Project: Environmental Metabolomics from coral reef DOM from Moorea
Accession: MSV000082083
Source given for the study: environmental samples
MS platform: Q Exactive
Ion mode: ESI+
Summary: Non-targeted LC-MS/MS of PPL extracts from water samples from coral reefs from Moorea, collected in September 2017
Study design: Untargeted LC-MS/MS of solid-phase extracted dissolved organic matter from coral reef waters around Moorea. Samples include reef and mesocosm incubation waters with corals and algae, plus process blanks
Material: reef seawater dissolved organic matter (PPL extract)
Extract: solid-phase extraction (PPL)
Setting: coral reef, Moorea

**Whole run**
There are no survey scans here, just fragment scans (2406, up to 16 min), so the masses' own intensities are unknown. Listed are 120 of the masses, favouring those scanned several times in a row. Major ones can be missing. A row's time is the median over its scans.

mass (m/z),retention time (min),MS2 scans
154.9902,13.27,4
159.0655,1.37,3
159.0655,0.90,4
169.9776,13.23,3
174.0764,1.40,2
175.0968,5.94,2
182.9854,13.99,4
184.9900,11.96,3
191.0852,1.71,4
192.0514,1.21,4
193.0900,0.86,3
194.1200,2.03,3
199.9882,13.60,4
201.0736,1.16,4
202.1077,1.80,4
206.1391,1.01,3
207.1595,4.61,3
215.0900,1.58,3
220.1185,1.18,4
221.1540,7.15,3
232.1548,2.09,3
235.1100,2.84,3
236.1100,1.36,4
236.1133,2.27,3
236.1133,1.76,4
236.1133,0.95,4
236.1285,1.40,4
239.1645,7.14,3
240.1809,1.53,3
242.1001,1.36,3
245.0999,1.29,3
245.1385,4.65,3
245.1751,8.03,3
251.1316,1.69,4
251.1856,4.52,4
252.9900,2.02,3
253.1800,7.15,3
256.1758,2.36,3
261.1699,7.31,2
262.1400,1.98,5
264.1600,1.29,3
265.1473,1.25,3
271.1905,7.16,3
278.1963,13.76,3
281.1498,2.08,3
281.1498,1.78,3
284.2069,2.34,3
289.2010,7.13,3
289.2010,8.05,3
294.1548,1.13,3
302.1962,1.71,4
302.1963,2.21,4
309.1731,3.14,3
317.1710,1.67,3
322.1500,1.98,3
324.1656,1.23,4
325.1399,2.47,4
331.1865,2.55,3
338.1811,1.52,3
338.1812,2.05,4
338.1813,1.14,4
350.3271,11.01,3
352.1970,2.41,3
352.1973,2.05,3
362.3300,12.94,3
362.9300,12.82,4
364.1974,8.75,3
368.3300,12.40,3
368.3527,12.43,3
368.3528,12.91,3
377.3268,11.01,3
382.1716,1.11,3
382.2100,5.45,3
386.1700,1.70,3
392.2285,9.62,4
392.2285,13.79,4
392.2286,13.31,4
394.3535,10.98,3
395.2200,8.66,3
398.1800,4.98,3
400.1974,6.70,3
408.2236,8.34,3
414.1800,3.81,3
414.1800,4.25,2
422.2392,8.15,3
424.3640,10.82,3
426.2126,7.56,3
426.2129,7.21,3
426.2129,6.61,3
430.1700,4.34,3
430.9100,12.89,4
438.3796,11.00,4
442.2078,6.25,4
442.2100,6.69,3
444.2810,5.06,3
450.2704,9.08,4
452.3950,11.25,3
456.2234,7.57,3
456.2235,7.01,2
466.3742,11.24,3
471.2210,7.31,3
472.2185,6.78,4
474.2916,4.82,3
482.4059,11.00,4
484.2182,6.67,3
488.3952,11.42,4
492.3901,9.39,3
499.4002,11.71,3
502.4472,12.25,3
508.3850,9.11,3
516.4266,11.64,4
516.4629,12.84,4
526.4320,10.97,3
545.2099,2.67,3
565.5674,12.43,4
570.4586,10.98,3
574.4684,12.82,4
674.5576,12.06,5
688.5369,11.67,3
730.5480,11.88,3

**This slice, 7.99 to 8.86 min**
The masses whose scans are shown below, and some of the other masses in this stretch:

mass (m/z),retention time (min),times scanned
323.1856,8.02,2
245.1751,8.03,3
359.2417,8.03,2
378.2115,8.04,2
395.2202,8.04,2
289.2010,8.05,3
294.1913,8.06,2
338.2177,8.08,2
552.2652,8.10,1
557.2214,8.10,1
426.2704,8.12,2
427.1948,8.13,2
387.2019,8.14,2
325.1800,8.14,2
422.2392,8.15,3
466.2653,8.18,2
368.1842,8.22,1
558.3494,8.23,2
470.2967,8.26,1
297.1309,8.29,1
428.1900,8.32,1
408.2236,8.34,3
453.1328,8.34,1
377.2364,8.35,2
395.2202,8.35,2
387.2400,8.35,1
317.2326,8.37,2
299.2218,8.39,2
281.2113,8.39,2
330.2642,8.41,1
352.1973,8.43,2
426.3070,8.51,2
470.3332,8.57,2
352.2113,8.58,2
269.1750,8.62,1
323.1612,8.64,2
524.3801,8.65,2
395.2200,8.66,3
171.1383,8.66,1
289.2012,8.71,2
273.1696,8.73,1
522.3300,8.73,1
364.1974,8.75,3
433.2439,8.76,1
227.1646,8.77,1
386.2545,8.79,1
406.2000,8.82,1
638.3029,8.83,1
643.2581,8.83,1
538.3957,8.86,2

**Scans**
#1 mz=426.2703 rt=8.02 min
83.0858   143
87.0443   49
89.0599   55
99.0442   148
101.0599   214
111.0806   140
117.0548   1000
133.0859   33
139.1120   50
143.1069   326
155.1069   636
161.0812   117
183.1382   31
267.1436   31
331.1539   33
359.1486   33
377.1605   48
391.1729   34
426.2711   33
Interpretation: Likely formula C19H36O9 ([M+NH4]+, ion C19H40NO9+).
Annotated peaks:
- m/z 83.0858 C6H11+
- m/z 87.0443 C4H7O2+
- m/z 89.0599 C4H9O2+
- m/z 99.0442 C5H7O2+
- m/z 101.0599 C5H9O2+
- m/z 111.0806 C7H11O+
- m/z 117.0548 C5H9O3+
- m/z 139.1120 C9H15O+
- m/z 143.1069 C8H15O2+
- m/z 155.1069 C9H15O2+
- m/z 161.0812 C7H13O4+
- m/z 426.2711 C19H40NO9+ (precursor)

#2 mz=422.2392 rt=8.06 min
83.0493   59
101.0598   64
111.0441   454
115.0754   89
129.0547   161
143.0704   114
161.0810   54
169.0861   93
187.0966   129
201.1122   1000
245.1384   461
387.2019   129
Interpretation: Likely formula C19H32O9 ([M+NH4]+, ion C19H36NO9+).
Annotated peaks:
- m/z 83.0493 C5H7O+
- m/z 101.0598 C5H9O2+
- m/z 111.0441 C6H7O2+
- m/z 115.0754 C6H11O2+
- m/z 129.0547 C6H9O3+
- m/z 143.0704 C7H11O3+
- m/z 161.0810 C7H13O4+
- m/z 169.0861 C9H13O3+
- m/z 187.0966 C9H15O4+
- m/z 201.1122 C10H17O4+
- m/z 245.1384 C12H21O5+ (loss of C7H15NO4)
- m/z 387.2019 C19H31O8+ (loss of H2O + NH3)

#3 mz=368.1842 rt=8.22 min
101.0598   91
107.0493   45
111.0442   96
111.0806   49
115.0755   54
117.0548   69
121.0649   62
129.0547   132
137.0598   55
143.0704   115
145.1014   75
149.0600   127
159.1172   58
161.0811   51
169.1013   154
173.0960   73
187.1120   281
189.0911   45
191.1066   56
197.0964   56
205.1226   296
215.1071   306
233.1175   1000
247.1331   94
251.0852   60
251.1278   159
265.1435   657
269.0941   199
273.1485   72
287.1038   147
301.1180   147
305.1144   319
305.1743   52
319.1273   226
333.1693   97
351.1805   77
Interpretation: Probably not a sample metabolite as such: calcium adduct ion, CaC14H31N3O4Na+.

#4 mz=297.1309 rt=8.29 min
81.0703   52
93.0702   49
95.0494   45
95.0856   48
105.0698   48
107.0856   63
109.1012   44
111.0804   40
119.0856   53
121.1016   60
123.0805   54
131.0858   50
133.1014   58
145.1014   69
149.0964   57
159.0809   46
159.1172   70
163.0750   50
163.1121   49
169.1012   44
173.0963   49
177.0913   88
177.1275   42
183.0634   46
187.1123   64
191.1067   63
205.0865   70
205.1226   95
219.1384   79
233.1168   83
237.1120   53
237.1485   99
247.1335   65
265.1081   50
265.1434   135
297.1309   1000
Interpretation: Best ion formula, uncertain: C13H22NaO6+. This ion alone may not settle the call.
Annotated peaks:
- m/z 81.0703 C6H9+
- m/z 93.0702 C7H9+
- m/z 95.0494 C6H7O+
- m/z 95.0856 C7H11+
- m/z 105.0698 C8H9+
- m/z 107.0856 C8H11+ (loss of C5H11NaO6)
- m/z 109.1012 C8H13+ (loss of C5H9NaO6)
- m/z 111.0804 C7H11O+ (loss of C6H11NaO5)
- m/z 119.0856 C9H11+
- m/z 121.1016 C9H13+ (loss of C4H9NaO6)
- m/z 123.0805 C8H11O+ (loss of C5H11NaO5)
- m/z 131.0858 C10H11+
- m/z 133.1014 C10H13+
- m/z 145.1014 C11H13+
- m/z 149.0964 C10H13O+
- m/z 159.0809 C11H11O+
- m/z 159.1172 C12H15+
- m/z 163.0750 C10H11O2+
- m/z 163.1121 C11H15O+
- m/z 173.0963 C12H13O+
- m/z 177.0913 C11H13O2+
- m/z 177.1275 C12H17O+
- m/z 183.0634 C7H12NaO4+ (loss of C6H10O2)
- m/z 191.1067 C12H15O2+
- m/z 205.0865 C12H13O3+
- m/z 205.1226 C13H17O2+
- m/z 237.1120 C13H17O4+
- m/z 297.1309 C13H22NaO6+ (precursor)

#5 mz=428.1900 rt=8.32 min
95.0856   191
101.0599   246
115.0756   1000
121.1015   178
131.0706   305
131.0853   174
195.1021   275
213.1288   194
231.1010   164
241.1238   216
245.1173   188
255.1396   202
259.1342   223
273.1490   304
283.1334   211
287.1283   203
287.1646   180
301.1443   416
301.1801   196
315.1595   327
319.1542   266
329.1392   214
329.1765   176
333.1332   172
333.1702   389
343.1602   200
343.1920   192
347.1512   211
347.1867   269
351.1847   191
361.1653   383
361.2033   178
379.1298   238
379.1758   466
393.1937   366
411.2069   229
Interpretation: Best ion formula, uncertain: C18H31NNaO9+. This ion alone may not settle the call.

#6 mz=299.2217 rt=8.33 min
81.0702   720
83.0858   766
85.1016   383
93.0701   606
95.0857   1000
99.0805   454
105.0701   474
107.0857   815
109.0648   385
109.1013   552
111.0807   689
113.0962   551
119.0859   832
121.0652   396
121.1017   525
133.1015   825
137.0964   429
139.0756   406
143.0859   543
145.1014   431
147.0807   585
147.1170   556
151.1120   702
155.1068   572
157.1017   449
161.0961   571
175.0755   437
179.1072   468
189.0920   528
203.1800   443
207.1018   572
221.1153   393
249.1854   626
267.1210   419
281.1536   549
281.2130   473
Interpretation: Likely formula C17H30O4 ([M+H]+, ion C17H31O4+). A better scan would help confirm this.
Annotated peaks:
- m/z 81.0702 C6H9+
- m/z 83.0858 C6H11+
- m/z 85.1016 C6H13+
- m/z 93.0701 C7H9+
- m/z 95.0857 C7H11+
- m/z 99.0805 C6H11O+
- m/z 105.0701 C8H9+
- m/z 107.0857 C8H11+ (loss of C9H20O4)
- m/z 109.0648 C7H9O+ (loss of C10H22O3)
- m/z 109.1013 C8H13+ (loss of C9H18O4)
- m/z 111.0807 C7H11O+ (loss of C10H20O3)
- m/z 113.0962 C7H13O+ (loss of C10H18O3)
- m/z 119.0859 C9H11+
- m/z 121.0652 C8H9O+
- m/z 121.1017 C9H13+ (loss of C8H18O4)
- m/z 133.1015 C10H13+
- m/z 137.0964 C9H13O+ (loss of C8H18O3)
- m/z 139.0756 C8H11O2+ (loss of C9H20O2)
- m/z 143.0859 C11H11+
- m/z 145.1014 C11H13+
- m/z 147.0807 C10H11O+
- m/z 147.1170 C11H15+
- m/z 151.1120 C10H15O+ (loss of C7H16O3)
- m/z 155.1068 C9H15O2+ (loss of C8H16O2)
- m/z 157.1017 C12H13+
- m/z 161.0961 C11H13O+
- m/z 203.1800 C15H23+
- m/z 249.1854 C16H25O2+

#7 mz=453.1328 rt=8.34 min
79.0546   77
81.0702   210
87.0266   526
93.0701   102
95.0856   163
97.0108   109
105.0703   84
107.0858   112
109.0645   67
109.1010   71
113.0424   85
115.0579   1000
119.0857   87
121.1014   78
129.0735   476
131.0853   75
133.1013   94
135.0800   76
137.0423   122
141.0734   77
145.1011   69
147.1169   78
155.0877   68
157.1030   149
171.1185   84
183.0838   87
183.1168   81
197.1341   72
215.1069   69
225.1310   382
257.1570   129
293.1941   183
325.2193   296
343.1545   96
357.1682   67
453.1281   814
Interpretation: Small ions: 147.1169 C11H15+, 145.1011 C11H13+, 133.1013 C10H13+, 131.0853 C10H11+, 121.1014 C9H13+, 119.0857 C9H11+, 109.1010 C8H13+, 107.0858 C8H11+, 105.0703 C8H9+, 95.0856 C7H11+, 93.0701 C7H9+, 81.0702 C6H9+, 79.0546 C6H7+.

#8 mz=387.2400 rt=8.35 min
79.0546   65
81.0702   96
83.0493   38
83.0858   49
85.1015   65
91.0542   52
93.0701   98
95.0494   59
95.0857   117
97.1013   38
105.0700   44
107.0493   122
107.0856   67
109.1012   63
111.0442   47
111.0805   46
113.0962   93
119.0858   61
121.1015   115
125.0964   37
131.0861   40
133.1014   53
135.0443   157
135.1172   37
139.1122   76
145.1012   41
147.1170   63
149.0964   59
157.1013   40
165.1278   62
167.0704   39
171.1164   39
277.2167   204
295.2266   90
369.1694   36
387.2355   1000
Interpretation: Ranked ion formulas (unconfirmed): C21H31N4O3+ 0.61. If right, neutral C21H30N4O3, [M+H]+. If C21H31N4O3+: assigned ions: 277.2167 C18H29O2+, 171.1164 C13H15+, 167.0704 C9H11O3+, 165.1278 C11H17O+, 157.1013 C12H13+, 149.0964 C10H13O+, 147.1170 C11H15+, 145.1012 C11H13+, 139.1122 C9H15O+, 135.1172 C10H15+, 135.0443 C8H7O2+, 133.1014 C10H13+, 131.0861 C10H11+, 125.0964 C8H13O+, 121.1015 C9H13+, 119.0858 C9H11+, 113.0962 C7H13O+, 111.0805 C7H11O+, 111.0442 C6H7O2+, 109.1012 C8H13+, 107.0856 C8H11+, 107.0493 C7H7O+, 105.0700 C8H9+, 97.1013 C7H13+, 95.0857 C7H11+, 95.0494 C6H7O+, 93.0701 C7H9+, 91.0542 C7H7+, 85.1015 C6H13+, 83.0858 C6H11+, 83.0493 C5H7O+, 81.0702 C6H9+, 79.0546 C6H7+.

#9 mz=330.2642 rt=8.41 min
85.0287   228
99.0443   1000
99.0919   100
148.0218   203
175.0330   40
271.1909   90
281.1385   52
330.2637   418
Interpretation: Composition C18H36NO4+; not identified further.
Annotated peaks:
- m/z 85.0287 C4H5O2+
- m/z 99.0443 C5H7O2+
- m/z 271.1909 C15H27O4+ (loss of C3H9N)
- m/z 330.2637 C18H36NO4+ (precursor)

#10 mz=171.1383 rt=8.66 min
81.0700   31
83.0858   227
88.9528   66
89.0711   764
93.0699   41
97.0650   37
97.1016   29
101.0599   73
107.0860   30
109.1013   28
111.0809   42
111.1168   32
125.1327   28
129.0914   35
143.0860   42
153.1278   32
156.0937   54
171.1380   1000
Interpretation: Likely formula C10H18O2 ([M+H]+, ion C10H19O2+).

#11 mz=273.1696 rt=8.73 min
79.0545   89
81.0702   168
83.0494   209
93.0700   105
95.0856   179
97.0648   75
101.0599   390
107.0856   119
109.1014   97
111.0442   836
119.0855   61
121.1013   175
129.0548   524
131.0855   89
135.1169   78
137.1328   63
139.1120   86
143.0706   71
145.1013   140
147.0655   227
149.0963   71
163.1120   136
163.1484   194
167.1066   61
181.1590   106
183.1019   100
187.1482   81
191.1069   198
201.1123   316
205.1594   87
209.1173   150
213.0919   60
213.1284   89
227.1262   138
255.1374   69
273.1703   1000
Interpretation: Best ion formula, uncertain: C14H25O5+.
Annotated peaks:
- m/z 79.0545 C6H7+ (loss of C8H18O5)
- m/z 81.0702 C6H9+ (loss of C8H16O5)
- m/z 83.0494 C5H7O+ (loss of C9H18O4)
- m/z 93.0700 C7H9+ (loss of C7H16O5)
- m/z 95.0856 C7H11+ (loss of C7H14O5)
- m/z 97.0648 C6H9O+ (loss of C8H16O4)
- m/z 101.0599 C5H9O2+ (loss of C9H16O3)
- m/z 107.0856 C8H11+ (loss of C6H14O5)
- m/z 109.1014 C8H13+ (loss of C6H12O5)
- m/z 111.0442 C6H7O2+ (loss of C8H18O3)
- m/z 119.0855 C9H11+
- m/z 121.1013 C9H13+ (loss of C5H12O5)
- m/z 129.0548 C6H9O3+ (loss of C8H16O2)
- m/z 131.0855 C10H11+
- m/z 135.1169 C10H15+ (loss of C4H10O5)
- m/z 137.1328 C10H17+ (loss of C4H8O5)
- m/z 139.1120 C9H15O+ (loss of C5H10O4)
- m/z 143.0706 C7H11O3+ (loss of C7H14O2)
- m/z 145.1013 C11H13+
- m/z 147.0655 C6H11O4+ (loss of C8H14O)
- m/z 149.0963 C10H13O+
- m/z 163.1120 C11H15O+
- m/z 163.1484 C12H19+ (loss of C2H6O5)
- m/z 167.1066 C10H15O2+ (loss of C4H10O3)
- m/z 181.1590 C12H21O+ (loss of C2H4O4)
- m/z 183.1019 C10H15O3+ (loss of C4H10O2)
- m/z 191.1069 C12H15O2+
- m/z 201.1123 C10H17O4+ (loss of C4H8O)
- m/z 209.1173 C12H17O3+
- m/z 273.1703 C14H25O5+ (precursor)

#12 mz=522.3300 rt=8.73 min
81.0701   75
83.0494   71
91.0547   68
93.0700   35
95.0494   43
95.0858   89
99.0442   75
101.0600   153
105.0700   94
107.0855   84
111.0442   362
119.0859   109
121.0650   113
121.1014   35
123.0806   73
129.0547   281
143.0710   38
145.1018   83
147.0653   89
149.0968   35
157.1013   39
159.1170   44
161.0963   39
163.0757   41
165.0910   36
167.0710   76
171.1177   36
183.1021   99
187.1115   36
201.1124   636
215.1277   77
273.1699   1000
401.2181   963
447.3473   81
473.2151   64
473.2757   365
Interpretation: Small ions: 167.0710 C9H11O3+, 147.0653 C6H11O4+, 145.1018 C11H13+, 129.0547 C6H9O3+, 123.0806 C8H11O+, 121.0650 C8H9O+, 119.0859 C9H11+, 111.0442 C6H7O2+, 107.0855 C8H11+, 105.0700 C8H9+, 101.0600 C5H9O2+, 99.0442 C5H7O2+, 95.0858 C7H11+, 91.0547 C7H7+, 83.0494 C5H7O+, 81.0701 C6H9+.

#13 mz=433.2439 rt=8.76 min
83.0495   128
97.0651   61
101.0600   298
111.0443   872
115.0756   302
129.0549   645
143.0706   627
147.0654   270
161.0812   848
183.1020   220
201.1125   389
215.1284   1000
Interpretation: Likely formula C21H36O9 ([M+H]+, ion C21H37O9+).
Annotated peaks:
- m/z 83.0495 C5H7O+
- m/z 97.0651 C6H9O+
- m/z 101.0600 C5H9O2+
- m/z 111.0443 C6H7O2+
- m/z 115.0756 C6H11O2+
- m/z 129.0549 C6H9O3+
- m/z 143.0706 C7H11O3+
- m/z 147.0654 C6H11O4+
- m/z 161.0812 C7H13O4+
- m/z 183.1020 C10H15O3+
- m/z 201.1125 C10H17O4+
- m/z 215.1284 C11H19O4+

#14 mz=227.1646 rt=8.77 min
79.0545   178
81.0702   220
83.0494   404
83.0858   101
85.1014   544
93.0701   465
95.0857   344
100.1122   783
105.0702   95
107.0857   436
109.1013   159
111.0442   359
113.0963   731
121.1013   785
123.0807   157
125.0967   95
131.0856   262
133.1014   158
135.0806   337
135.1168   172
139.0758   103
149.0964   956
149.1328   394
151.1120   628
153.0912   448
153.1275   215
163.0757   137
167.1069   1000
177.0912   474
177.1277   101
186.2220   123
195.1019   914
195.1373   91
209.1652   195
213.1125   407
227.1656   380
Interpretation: Likely formula C13H22O3 ([M+H]+, ion C13H23O3+).
Annotated peaks:
- m/z 79.0545 C6H7+ (loss of C7H16O3)
- m/z 81.0702 C6H9+ (loss of C7H14O3)
- m/z 83.0494 C5H7O+ (loss of C8H16O2)
- m/z 83.0858 C6H11+ (loss of C7H12O3)
- m/z 85.1014 C6H13+ (loss of C7H10O3)
- m/z 93.0701 C7H9+ (loss of C6H14O3)
- m/z 95.0857 C7H11+ (loss of C6H12O3)
- m/z 105.0702 C8H9+
- m/z 107.0857 C8H11+ (loss of C5H12O3)
- m/z 109.1013 C8H13+ (loss of C5H10O3)
- m/z 111.0442 C6H7O2+ (loss of C7H16O)
- m/z 113.0963 C7H13O+ (loss of C6H10O2)
- m/z 121.1013 C9H13+ (loss of C4H10O3)
- m/z 123.0807 C8H11O+ (loss of C5H12O2)
- m/z 125.0967 C8H13O+ (loss of C5H10O2)
- m/z 131.0856 C10H11+
- m/z 133.1014 C10H13+
- m/z 135.1168 C10H15+ (loss of C3H8O3)
- m/z 139.0758 C8H11O2+ (loss of C5H12O)
- m/z 149.0964 C10H13O+
- m/z 149.1328 C11H17+ (loss of C2H6O3)
- m/z 151.1120 C10H15O+ (loss of C3H8O2)
- m/z 153.0912 C9H13O2+ (loss of C4H10O)
- m/z 153.1275 C10H17O+ (loss of C3H6O2)
- m/z 167.1069 C10H15O2+ (loss of C3H8O)
- m/z 177.1277 C12H17O+
- m/z 195.1373 C12H19O2+ (loss of CH4O)
- m/z 227.1656 C13H23O3+ (precursor)

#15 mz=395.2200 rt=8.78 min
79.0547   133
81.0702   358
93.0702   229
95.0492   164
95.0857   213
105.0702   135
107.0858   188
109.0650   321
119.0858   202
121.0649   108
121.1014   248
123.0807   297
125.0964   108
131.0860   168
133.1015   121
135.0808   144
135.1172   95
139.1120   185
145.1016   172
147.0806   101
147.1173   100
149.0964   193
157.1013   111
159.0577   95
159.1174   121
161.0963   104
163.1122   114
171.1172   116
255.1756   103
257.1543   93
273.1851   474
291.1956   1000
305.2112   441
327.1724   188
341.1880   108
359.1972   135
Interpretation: Ranked ion formulas (unconfirmed): C23H32NaO4+ 0.12. Mass differences fit 3 H2O to 341.1880. Small ions: 171.1172 C13H15+, 163.1122 C11H15O+, 159.1174 C12H15+, 157.1013 C12H13+, 149.0964 C10H13O+, 147.1173 C11H15+, 145.1016 C11H13+, 139.1120 C9H15O+, 135.1172 C10H15+, 135.0808 C9H11O+, 133.1015 C10H13+, 131.0860 C10H11+, 125.0964 C8H13O+, 123.0807 C8H11O+, 121.1014 C9H13+, 121.0649 C8H9O+, 119.0858 C9H11+, 109.0650 C7H9O+, 107.0858 C8H11+, 105.0702 C8H9+, 95.0857 C7H11+, 95.0492 C6H7O+, 93.0702 C7H9+, 81.0702 C6H9+, 79.0547 C6H7+.

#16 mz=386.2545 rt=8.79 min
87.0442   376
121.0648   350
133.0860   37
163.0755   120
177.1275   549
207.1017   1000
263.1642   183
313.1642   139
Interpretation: [M+NH4]+ of C20H32O6, probably Cc1cc(CCC(=O)OCCOCCOCCO)cc(C(C)(C)C)c1O.
Annotated peaks:
- m/z 87.0442 C4H7O2+
- m/z 121.0648 C8H9O+
- m/z 163.0755 C10H11O2+
- m/z 177.1275 C12H17O+ (piece *Cc1cc(C)c(O)c(C(C)(C)C)c1)
- m/z 207.1017 C12H15O3+
- m/z 313.1642 C16H25O6+ (piece *c1cc(CCC(=O)OCCOCCOCCO)cc(C)c1O)
Structure candidates for C20H32O6 [M+NH4]+, most likely first:
- Cc1cc(CCC(=O)OCCOCCOCCO)cc(C(C)(C)C)c1O: 0.80
- not listed: 0.20

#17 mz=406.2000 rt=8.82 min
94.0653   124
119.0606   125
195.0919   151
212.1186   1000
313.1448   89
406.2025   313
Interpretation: Small ions: 119.0606 C7H7N2+, 94.0653 C6H8N+.

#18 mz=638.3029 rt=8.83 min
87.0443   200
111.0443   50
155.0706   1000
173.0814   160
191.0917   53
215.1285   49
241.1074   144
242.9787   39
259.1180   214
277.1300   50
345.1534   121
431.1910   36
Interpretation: [M+NH4]+ of C28H44O15, probably CC(O)CC(=O)OC(C)CC(=O)OC(C)CC(=O)OC(C)CC(=O)OC(C)CC(=O)OC(C)CC(=O)OC(C)CC(=O)O.
Annotated peaks:
- m/z 87.0443 C4H7O2+
- m/z 111.0443 C6H7O2+
- m/z 155.0706 C8H11O3+
- m/z 173.0814 C8H13O4+
- m/z 191.0917 C8H15O5+
- m/z 215.1285 C11H19O4+
- m/z 241.1074 C12H17O5+
- m/z 259.1180 C12H19O6+
Structure candidates for C28H44O15 [M+NH4]+, most likely first:
- CC(O)CC(=O)OC(C)CC(=O)OC(C)CC(=O)OC(C)CC(=O)OC(C)CC(=O)OC(C)CC(=O)OC(C)CC(=O)O: 0.74
- not listed: 0.26

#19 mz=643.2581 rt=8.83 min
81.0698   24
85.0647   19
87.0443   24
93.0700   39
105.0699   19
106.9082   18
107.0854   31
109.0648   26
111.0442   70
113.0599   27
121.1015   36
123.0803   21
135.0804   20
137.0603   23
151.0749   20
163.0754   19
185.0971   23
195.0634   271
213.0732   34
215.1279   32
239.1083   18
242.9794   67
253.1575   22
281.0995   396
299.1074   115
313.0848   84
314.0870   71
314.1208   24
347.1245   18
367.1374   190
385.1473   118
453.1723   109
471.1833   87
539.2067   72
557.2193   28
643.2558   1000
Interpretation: Comes out with scan 18, and together they fit one molecule, C28H44O15, as [M+NH4]+ there and [M+Na]+ here. [M+Na]+ of C28H44O15; best candidate, uncertain: CC(O)CC(=O)OC(C)CC(=O)OC(C)CC(=O)OC(C)CC(=O)OC(C)CC(=O)OC(C)CC(=O)OC(C)CC(=O)O.
Annotated peaks:
- m/z 81.0698 C6H9+
- m/z 85.0647 C5H9O+
- m/z 87.0443 C4H7O2+
- m/z 93.0700 C7H9+
- m/z 105.0699 C8H9+
- m/z 107.0854 C8H11+
- m/z 109.0648 C7H9O+
- m/z 111.0442 C6H7O2+
- m/z 113.0599 C6H9O2+
- m/z 121.1015 C9H13+
- m/z 123.0803 C8H11O+
- m/z 135.0804 C9H11O+
- m/z 137.0603 C8H9O2+
- m/z 151.0749 C9H11O2+
- m/z 163.0754 C10H11O2+
- m/z 185.0971 C13H13O+
- m/z 195.0634 C8H12NaO4+
- m/z 213.0732 C8H14NaO5+
- m/z 215.1279 C11H19O4+
- m/z 253.1575 C16H22NaO+
- m/z 281.0995 C12H18NaO6+
- m/z 299.1074 C21H15O2+
- m/z 367.1374 C16H24NaO8+
- m/z 385.1473 C16H26NaO9+
- m/z 453.1723 C20H30NaO10+ (loss of C8H14O5)
- m/z 471.1833 C20H32NaO11+ (loss of C8H12O4)
- m/z 557.2193 C24H38NaO13+ (loss of C4H6O2)
- m/z 643.2558 C28H44NaO15+ (precursor)
Structure candidates for C28H44O15 [M+Na]+, most likely first:
- CC(O)CC(=O)OC(C)CC(=O)OC(C)CC(=O)OC(C)CC(=O)OC(C)CC(=O)OC(C)CC(=O)OC(C)CC(=O)O: 0.51
- not listed: 0.49

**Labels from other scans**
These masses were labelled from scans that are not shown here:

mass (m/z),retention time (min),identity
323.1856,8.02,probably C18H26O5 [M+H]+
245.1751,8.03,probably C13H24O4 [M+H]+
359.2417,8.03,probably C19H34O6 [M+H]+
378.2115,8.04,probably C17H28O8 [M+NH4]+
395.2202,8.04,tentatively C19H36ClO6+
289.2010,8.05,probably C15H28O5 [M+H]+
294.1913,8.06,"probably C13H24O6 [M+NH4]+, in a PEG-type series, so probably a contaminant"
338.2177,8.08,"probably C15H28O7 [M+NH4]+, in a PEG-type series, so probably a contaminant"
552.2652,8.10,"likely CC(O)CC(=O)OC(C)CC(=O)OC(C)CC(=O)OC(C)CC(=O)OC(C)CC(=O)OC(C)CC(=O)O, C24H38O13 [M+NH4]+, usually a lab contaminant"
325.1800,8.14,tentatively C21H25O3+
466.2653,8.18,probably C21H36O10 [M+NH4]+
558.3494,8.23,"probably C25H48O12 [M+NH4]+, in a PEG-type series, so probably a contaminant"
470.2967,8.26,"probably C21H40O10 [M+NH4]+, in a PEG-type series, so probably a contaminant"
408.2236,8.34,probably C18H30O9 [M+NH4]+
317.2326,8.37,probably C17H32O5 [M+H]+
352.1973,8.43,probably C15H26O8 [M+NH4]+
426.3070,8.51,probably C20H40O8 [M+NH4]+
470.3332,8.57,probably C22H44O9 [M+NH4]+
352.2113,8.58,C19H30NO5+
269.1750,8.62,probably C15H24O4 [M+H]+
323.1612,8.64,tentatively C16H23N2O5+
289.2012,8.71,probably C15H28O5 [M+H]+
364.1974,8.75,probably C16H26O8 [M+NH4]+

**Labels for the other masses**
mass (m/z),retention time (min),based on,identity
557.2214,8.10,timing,"probably [M+Na]+ of the molecule that gives 552.2652 (C24H38O13), usually a lab contaminant"
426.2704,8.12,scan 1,"probably C19H36O9 [M+NH4]+, in a PEG-type series, so probably a contaminant"
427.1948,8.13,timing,probably [M+Na]+ of the molecule that gives 422.2392 (C19H32O9)
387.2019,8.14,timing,probably [M+H-H2O]+ of the molecule that gives 422.2392 (C19H32O9)
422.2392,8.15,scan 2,probably C19H32O9 [M+NH4]+
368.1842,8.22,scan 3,probably a calcium adduct ion
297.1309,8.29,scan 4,tentatively C13H22NaO6+
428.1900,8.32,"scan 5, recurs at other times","tentatively C18H31NNaO9+ (perhaps background, or a peak's tail)"
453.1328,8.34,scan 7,no label
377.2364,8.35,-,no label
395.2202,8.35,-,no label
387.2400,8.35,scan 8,no label
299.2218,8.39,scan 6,probably C17H30O4 [M+H]+
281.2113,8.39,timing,probably [M+H-2H2O]+ of the molecule that gives 317.2326 (C17H32O5)
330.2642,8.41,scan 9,C18H36NO4+
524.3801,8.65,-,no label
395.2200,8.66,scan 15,no label
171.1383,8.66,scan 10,probably C10H18O2 [M+H]+
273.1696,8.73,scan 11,tentatively C14H25O5+
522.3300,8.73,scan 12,no label
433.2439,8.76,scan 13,probably C21H36O9 [M+H]+
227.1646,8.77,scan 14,probably C13H22O3 [M+H]+
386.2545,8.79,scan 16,"likely Cc1cc(CCC(=O)OCCOCCOCCO)cc(C(C)(C)C)c1O, C20H32O6 [M+NH4]+, usually a lab contaminant"
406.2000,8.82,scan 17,no label
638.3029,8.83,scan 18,"likely CC(O)CC(=O)OC(C)CC(=O)OC(C)CC(=O)OC(C)CC(=O)OC(C)CC(=O)OC(C)CC(=O)OC(C)CC(=O)O, C28H44O15 [M+NH4]+, usually a lab contaminant"
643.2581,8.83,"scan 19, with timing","probably [M+Na]+ of the molecule that gives 638.3029 (C28H44O15), usually a lab contaminant"
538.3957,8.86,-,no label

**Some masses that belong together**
- At 8.10 min, 2 masses probably come from one molecule, likely CC(O)CC(=O)OC(C)CC(=O)OC(C)CC(=O)OC(C)CC(=O)OC(C)CC(=O)OC(C)CC(=O)O (C24H38O13), usually a lab contaminant: 552.2652 [M+NH4]+ and 557.2214 [M+Na]+.
- At 8.15 min, 3 masses probably come from one molecule, C19H32O9: 422.2392 [M+NH4]+, 427.1948 [M+Na]+ and 387.2019 [M+H-H2O]+.
- At 8.37 min, 2 masses probably come from one molecule, C17H32O5: 317.2326 [M+H]+ and 281.2113 [M+H-2H2O]+.
- At 8.83 min, 2 masses probably come from one molecule, likely CC(O)CC(=O)OC(C)CC(=O)OC(C)CC(=O)OC(C)CC(=O)OC(C)CC(=O)OC(C)CC(=O)OC(C)CC(=O)O (C28H44O15), usually a lab contaminant: 638.3029 [M+NH4]+ and 643.2581 [M+Na]+.